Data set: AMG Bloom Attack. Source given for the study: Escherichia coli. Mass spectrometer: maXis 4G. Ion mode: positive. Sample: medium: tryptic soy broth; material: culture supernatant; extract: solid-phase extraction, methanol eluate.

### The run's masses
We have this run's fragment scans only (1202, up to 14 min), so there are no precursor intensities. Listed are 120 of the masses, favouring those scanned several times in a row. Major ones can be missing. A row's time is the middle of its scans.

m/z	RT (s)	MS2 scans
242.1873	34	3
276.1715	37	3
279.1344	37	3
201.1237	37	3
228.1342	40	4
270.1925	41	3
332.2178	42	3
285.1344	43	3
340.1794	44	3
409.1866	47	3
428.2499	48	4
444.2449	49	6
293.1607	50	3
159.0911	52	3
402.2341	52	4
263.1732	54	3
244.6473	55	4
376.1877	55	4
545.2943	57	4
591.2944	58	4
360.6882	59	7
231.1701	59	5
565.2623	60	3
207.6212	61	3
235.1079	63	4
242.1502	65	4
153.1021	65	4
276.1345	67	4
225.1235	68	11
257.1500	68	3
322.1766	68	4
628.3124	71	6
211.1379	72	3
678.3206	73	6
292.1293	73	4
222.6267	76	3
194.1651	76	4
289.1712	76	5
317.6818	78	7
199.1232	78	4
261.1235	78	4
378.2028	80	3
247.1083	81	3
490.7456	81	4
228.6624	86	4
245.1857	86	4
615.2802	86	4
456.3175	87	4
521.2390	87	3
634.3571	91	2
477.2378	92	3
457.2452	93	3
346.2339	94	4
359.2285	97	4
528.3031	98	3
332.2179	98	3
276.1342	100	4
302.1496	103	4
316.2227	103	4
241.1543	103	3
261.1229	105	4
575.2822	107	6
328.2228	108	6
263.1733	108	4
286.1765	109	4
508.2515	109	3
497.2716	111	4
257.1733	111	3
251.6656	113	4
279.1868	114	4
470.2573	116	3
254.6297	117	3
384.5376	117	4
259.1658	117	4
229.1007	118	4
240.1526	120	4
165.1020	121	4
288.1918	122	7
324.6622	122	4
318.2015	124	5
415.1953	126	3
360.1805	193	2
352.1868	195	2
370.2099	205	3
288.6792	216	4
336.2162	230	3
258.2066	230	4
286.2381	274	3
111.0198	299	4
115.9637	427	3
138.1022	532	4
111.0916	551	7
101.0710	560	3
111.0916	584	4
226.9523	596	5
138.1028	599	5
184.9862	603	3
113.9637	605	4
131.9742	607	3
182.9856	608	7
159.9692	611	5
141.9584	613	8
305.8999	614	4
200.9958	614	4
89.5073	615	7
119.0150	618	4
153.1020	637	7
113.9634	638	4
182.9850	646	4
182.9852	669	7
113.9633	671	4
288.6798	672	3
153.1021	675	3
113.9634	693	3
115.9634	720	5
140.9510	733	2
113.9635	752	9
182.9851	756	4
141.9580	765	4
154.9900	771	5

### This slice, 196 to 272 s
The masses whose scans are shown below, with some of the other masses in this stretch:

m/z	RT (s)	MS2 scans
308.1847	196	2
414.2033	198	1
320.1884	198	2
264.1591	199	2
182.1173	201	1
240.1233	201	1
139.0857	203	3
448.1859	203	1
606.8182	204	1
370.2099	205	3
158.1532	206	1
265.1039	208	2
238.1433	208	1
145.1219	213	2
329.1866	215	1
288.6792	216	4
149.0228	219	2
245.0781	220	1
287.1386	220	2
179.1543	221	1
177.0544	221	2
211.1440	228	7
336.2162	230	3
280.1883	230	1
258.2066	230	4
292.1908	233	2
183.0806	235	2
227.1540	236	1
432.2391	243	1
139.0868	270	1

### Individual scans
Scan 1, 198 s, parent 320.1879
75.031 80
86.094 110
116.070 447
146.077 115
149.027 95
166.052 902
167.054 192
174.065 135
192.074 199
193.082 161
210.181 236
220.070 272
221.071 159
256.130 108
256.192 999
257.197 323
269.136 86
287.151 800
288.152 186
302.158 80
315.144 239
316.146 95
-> Likely formula C15H29NO4S ([M+H]+, ion C15H30NO4S+).

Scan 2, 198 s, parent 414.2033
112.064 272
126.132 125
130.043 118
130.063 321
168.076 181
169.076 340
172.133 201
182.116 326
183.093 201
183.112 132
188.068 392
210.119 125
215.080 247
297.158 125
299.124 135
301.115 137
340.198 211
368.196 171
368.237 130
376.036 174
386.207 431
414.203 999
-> Ion formula probably C22H28N3O5+.
Fragment ions:
  m/z 130.063 C9H8N+
  m/z 168.076 C7H10N3O2+
  m/z 169.076 C11H9N2+
  m/z 172.133 C9H18NO2+
  m/z 182.116 C10H16NO2+
  m/z 183.093 C12H11N2+
  m/z 183.112 C9H15N2O2+
  m/z 188.068 C11H10NO2+
  m/z 215.080 C12H11N2O2+
  m/z 297.158 C18H21N2O2+
  m/z 299.124 C18H19O4+
  m/z 301.115 C16H17N2O4+
  m/z 368.196 C21H26N3O3+
  m/z 386.207 C21H28N3O4+
  m/z 414.203 C22H28N3O5+ (precursor)

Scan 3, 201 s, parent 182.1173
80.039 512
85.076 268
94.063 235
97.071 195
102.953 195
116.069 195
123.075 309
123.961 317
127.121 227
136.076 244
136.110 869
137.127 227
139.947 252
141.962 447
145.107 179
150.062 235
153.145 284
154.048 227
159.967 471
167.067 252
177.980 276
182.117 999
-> Composition C10H16NO2+; not identified further.

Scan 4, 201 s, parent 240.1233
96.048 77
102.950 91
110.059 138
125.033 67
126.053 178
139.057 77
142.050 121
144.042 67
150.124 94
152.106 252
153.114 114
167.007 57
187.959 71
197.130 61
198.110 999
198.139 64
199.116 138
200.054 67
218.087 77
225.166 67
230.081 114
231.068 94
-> Ion formula probably C12H18NO4+.
Fragment ions:
  m/z 110.059 C6H8NO+
  m/z 126.053 C6H8NO2+
  m/z 142.050 C6H8NO3+
  m/z 152.106 C9H14NO+
  m/z 198.110 C10H16NO3+
Structure candidates for C12H17NO4 [M+H]+, most likely first:
  N-[1-(4-methoxy-6-oxopyran-2-yl)-2-methylpropyl]acetamide, COc1cc(C(NC(C)=O)C(C)C)oc(=O)c1 (0.14)
  none of these (0.86)

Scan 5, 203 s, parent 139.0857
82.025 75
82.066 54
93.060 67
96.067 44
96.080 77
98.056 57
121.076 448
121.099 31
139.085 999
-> Ion formula probably C7H11N2O+.
Fragment ions:
  m/z 82.066 C5H8N+
  m/z 96.080 C6H10N+
  m/z 121.076 C7H9N2+
  m/z 139.085 C7H11N2O+ (precursor)
Structure candidates for C7H10N2O [M+H]+, most likely first:
  2,3,3a,4-tetrahydro-1H-indazol-4-ol, OC1C=CC=C2NNCC21 (0.20)
  (5-cyclopropyl-1H-imidazol-2-yl)methanol, OCc1ncc(C2CC2)[nH]1 (0.03)
  none of these (0.77)

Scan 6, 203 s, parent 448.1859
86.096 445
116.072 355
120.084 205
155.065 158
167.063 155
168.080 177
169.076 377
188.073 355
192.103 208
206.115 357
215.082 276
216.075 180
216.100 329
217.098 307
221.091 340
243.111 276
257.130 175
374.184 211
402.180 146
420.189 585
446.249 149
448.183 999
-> Ion formula probably C25H26N3O5+. This scan alone may not settle the call.
Fragment ions:
  m/z 86.096 C5H12N+
  m/z 116.072 C5H10NO2+
  m/z 155.065 C3H11N2O5+
  m/z 168.080 C12H10N+
  m/z 169.076 C11H9N2+
  m/z 192.103 C11H14NO2+
  m/z 215.082 C12H11N2O2+
  m/z 216.075 C11H10N3O2+
  m/z 216.100 C13H14NO2+
  m/z 221.091 C11H13N2O3+
  m/z 243.111 C14H15N2O2+
  m/z 374.184 C23H24N3O2+
  m/z 402.180 C24H24N3O3+
  m/z 420.189 C24H26N3O4+
  m/z 448.183 C25H26N3O5+ (precursor)

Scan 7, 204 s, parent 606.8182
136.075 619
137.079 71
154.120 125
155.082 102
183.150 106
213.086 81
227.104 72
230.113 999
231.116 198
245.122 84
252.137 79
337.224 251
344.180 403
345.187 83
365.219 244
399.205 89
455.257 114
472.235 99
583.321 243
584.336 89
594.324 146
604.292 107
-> No formula scored well. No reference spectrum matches.

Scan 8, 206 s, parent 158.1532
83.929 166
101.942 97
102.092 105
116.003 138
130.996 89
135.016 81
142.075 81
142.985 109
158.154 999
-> Ion formula probably C9H20NO+. This scan alone may not settle the call.

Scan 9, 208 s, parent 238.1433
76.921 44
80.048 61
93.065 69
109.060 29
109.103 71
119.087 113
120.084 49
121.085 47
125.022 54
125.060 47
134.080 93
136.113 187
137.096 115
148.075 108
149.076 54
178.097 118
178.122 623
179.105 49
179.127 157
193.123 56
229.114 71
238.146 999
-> Ion formula probably C13H20NO3+.
Fragment ions:
  m/z 80.048 C5H6N+
  m/z 121.085 C5H13O3+
  m/z 125.022 C6H5O3+
  m/z 125.060 C7H9O2+
  m/z 134.080 C5H12NO3+
  m/z 136.113 C9H14N+
  m/z 137.096 C9H13O+
  m/z 148.075 C9H10NO+
  m/z 178.122 C11H16NO+
  m/z 179.105 C11H15O2+
  m/z 193.123 C12H17O2+
  m/z 238.146 C13H20NO3+ (precursor)

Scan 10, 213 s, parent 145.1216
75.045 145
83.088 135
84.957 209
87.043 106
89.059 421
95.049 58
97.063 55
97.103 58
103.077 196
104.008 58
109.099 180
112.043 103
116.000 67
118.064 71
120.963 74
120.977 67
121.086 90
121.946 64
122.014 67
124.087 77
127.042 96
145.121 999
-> Likely formula C8H16O2 ([M+H]+, ion C8H17O2+).

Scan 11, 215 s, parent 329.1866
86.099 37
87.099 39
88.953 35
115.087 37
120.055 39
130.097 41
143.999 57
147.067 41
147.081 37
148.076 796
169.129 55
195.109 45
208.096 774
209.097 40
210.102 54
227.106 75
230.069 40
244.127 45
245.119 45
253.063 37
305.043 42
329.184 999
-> Ion formula probably C19H25N2O3+.
Fragment ions:
  m/z 115.087 C5H11N2O+
  m/z 147.081 C10H11O+
  m/z 148.076 C9H10NO+
  m/z 208.096 C11H14NO3+
  m/z 227.106 C15H15O2+
  m/z 329.184 C19H25N2O3+ (precursor)

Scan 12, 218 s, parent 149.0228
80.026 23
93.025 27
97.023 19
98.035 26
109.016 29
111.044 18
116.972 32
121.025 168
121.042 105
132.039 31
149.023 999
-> Composition C8H5O3+; not identified further.

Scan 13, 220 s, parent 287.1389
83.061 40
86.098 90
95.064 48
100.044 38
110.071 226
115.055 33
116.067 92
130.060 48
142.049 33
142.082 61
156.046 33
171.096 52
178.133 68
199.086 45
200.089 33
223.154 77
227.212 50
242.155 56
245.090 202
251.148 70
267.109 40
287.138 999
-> Ion formula probably C16H19N2O3+.

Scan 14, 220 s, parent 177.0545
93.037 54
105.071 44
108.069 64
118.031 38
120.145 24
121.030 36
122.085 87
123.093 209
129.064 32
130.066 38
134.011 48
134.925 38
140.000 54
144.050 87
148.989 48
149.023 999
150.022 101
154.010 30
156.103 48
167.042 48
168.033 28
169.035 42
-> [M+H-H2O]+ of C10H10O4; best candidate, uncertain: Monoethyl phthalate, CCOC(=O)c1ccccc1C(=O)O. This scan alone may not settle the call.
Fragment ions:
  m/z 149.023 C8H5O3+
Structure candidates for C10H10O4 [M+H-H2O]+, most likely first:
  Monoethyl phthalate, CCOC(=O)c1ccccc1C(=O)O (0.70)
  none of these (0.30)

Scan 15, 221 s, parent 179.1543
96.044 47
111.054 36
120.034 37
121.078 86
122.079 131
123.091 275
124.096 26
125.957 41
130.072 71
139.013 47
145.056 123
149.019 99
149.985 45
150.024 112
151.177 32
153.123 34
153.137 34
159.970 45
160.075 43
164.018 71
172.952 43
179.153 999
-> Likely formula C11H18N2 ([M+H]+, ion C11H19N2+).

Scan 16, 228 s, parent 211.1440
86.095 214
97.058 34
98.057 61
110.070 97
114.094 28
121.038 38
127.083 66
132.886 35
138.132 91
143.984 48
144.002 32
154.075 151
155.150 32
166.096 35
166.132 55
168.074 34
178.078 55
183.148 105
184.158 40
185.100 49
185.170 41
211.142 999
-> Tentatively Cyclo(proline-leucine), CC(C)CC1NC(=O)C2CCCN2C1=O or a related isomer (C11H18N2O2, [M+H]+).

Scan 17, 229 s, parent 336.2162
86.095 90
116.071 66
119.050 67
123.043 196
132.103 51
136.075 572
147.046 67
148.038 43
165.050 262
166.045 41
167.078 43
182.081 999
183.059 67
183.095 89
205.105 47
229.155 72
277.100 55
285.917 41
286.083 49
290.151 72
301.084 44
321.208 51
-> Tentatively C10:0 N-Acyl Tyrosine, CCCCCCCCCC(=O)NC(Cc1ccc(O)cc1)C(=O)O or a related isomer (C19H29NO4, [M+H]+).
Fragment ions:
  m/z 86.095 C5H12N+
  m/z 116.071 C5H10NO2+
  m/z 119.050 C8H7O+
  m/z 123.043 C7H7O2+
  m/z 132.103 C6H14NO2+
  m/z 136.075 C8H10NO+
  m/z 148.038 C8H6NO2+
  m/z 182.081 C9H12NO3+
Structure candidates for C19H29NO4 [M+H]+, most likely first:
  C10:0 N-Acyl Tyrosine, CCCCCCCCCC(=O)NC(Cc1ccc(O)cc1)C(=O)O (0.43)
  none of these (0.57)

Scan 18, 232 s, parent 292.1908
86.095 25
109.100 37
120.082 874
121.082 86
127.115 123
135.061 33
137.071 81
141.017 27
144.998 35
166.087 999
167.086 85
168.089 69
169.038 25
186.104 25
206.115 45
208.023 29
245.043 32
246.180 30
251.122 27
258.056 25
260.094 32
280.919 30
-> Likely formula C17H25NO3 ([M+H]+, ion C17H26NO3+). This scan alone may not settle the call.
Fragment ions:
  m/z 120.082 C8H10N+
  m/z 166.087 C9H12NO2+
  m/z 206.115 C12H16NO2+
Structure candidates for C17H25NO3 [M+H]+, most likely first:
  Phe-C8:0, CCCCCCCC(=O)NC(Cc1ccccc1)C(=O)O (0.19)
  CC(C)CCCCC(=O)NC(Cc1ccccc1)C(=O)O (in silico) (0.03)
  none of these (0.78)

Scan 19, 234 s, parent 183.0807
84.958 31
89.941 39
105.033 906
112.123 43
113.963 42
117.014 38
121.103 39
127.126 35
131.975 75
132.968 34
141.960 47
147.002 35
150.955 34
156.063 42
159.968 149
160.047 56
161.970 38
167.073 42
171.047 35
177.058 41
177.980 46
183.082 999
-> Ion formula probably C13H11O+. Possibly formed in the source.
Fragment ions:
  m/z 105.033 C7H5O+
  m/z 183.082 C13H11O+ (precursor)

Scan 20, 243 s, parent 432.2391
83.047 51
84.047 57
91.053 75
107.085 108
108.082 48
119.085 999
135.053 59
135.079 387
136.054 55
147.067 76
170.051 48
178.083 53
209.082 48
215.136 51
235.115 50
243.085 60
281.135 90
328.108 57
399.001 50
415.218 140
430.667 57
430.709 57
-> Composition C24H34NO6+; not identified further. This scan alone may not settle the call.
Fragment ions:
  m/z 83.047 C5H7O+
  m/z 91.053 C7H7+
  m/z 107.085 C8H11+
  m/z 108.082 C7H10N+
  m/z 119.085 C9H11+
  m/z 135.079 C9H11O+
  m/z 235.115 C10H19O6+
  m/z 243.085 C11H15O6+
  m/z 281.135 C15H21O5+

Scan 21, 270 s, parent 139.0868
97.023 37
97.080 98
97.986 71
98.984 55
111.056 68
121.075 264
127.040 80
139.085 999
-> Composition C7H11N2O+; not identified further. This scan alone may not settle the call.

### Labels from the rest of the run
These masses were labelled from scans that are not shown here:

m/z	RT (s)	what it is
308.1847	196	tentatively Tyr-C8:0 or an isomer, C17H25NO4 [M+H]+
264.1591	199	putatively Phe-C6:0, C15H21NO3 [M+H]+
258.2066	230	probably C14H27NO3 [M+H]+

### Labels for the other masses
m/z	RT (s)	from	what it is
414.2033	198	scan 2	tentatively C22H28N3O5+
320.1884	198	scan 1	probably C15H29NO4S [M+H]+
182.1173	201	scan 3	probably C10H16NO2+
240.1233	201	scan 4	tentatively C12H18NO4+
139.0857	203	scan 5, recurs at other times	tentatively C7H11N2O+ (perhaps background, or a peak's tail)
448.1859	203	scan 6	tentatively C25H26N3O5+
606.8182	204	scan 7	unassigned
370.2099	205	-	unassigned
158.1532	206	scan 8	tentatively C9H20NO+
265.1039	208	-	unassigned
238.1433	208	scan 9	tentatively C13H20NO3+
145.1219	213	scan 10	probably C8H16O2 [M+H]+
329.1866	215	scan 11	tentatively C19H25N2O3+
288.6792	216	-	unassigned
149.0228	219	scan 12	probably C8H5O3+
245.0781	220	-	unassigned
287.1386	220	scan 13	tentatively C16H19N2O3+
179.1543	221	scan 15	probably C11H18N2 [M+H]+
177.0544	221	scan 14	tentatively Monoethyl phthalate, C10H10O4 [M+H-H2O]+, usually a lab contaminant
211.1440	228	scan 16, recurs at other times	tentatively Cyclo(proline-leucine) or an isomer, C11H18N2O2 [M+H]+ (perhaps background, or a peak's tail)
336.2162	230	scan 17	tentatively C10:0 N-Acyl Tyrosine or an isomer, C19H29NO4 [M+H]+
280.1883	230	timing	probably [M+Na]+ of the molecule that gives 258.2066 (C14H27NO3)
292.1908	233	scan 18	probably C17H25NO3 [M+H]+
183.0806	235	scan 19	tentatively C13H11O+
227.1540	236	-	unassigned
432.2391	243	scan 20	probably C24H34NO6+
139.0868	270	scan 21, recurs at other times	probably C7H11N2O+ (perhaps background, or a peak's tail)

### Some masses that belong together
- At 230 s, 2 masses probably come from one molecule, C14H27NO3: 258.2066 [M+H]+ and 280.1883 [M+Na]+.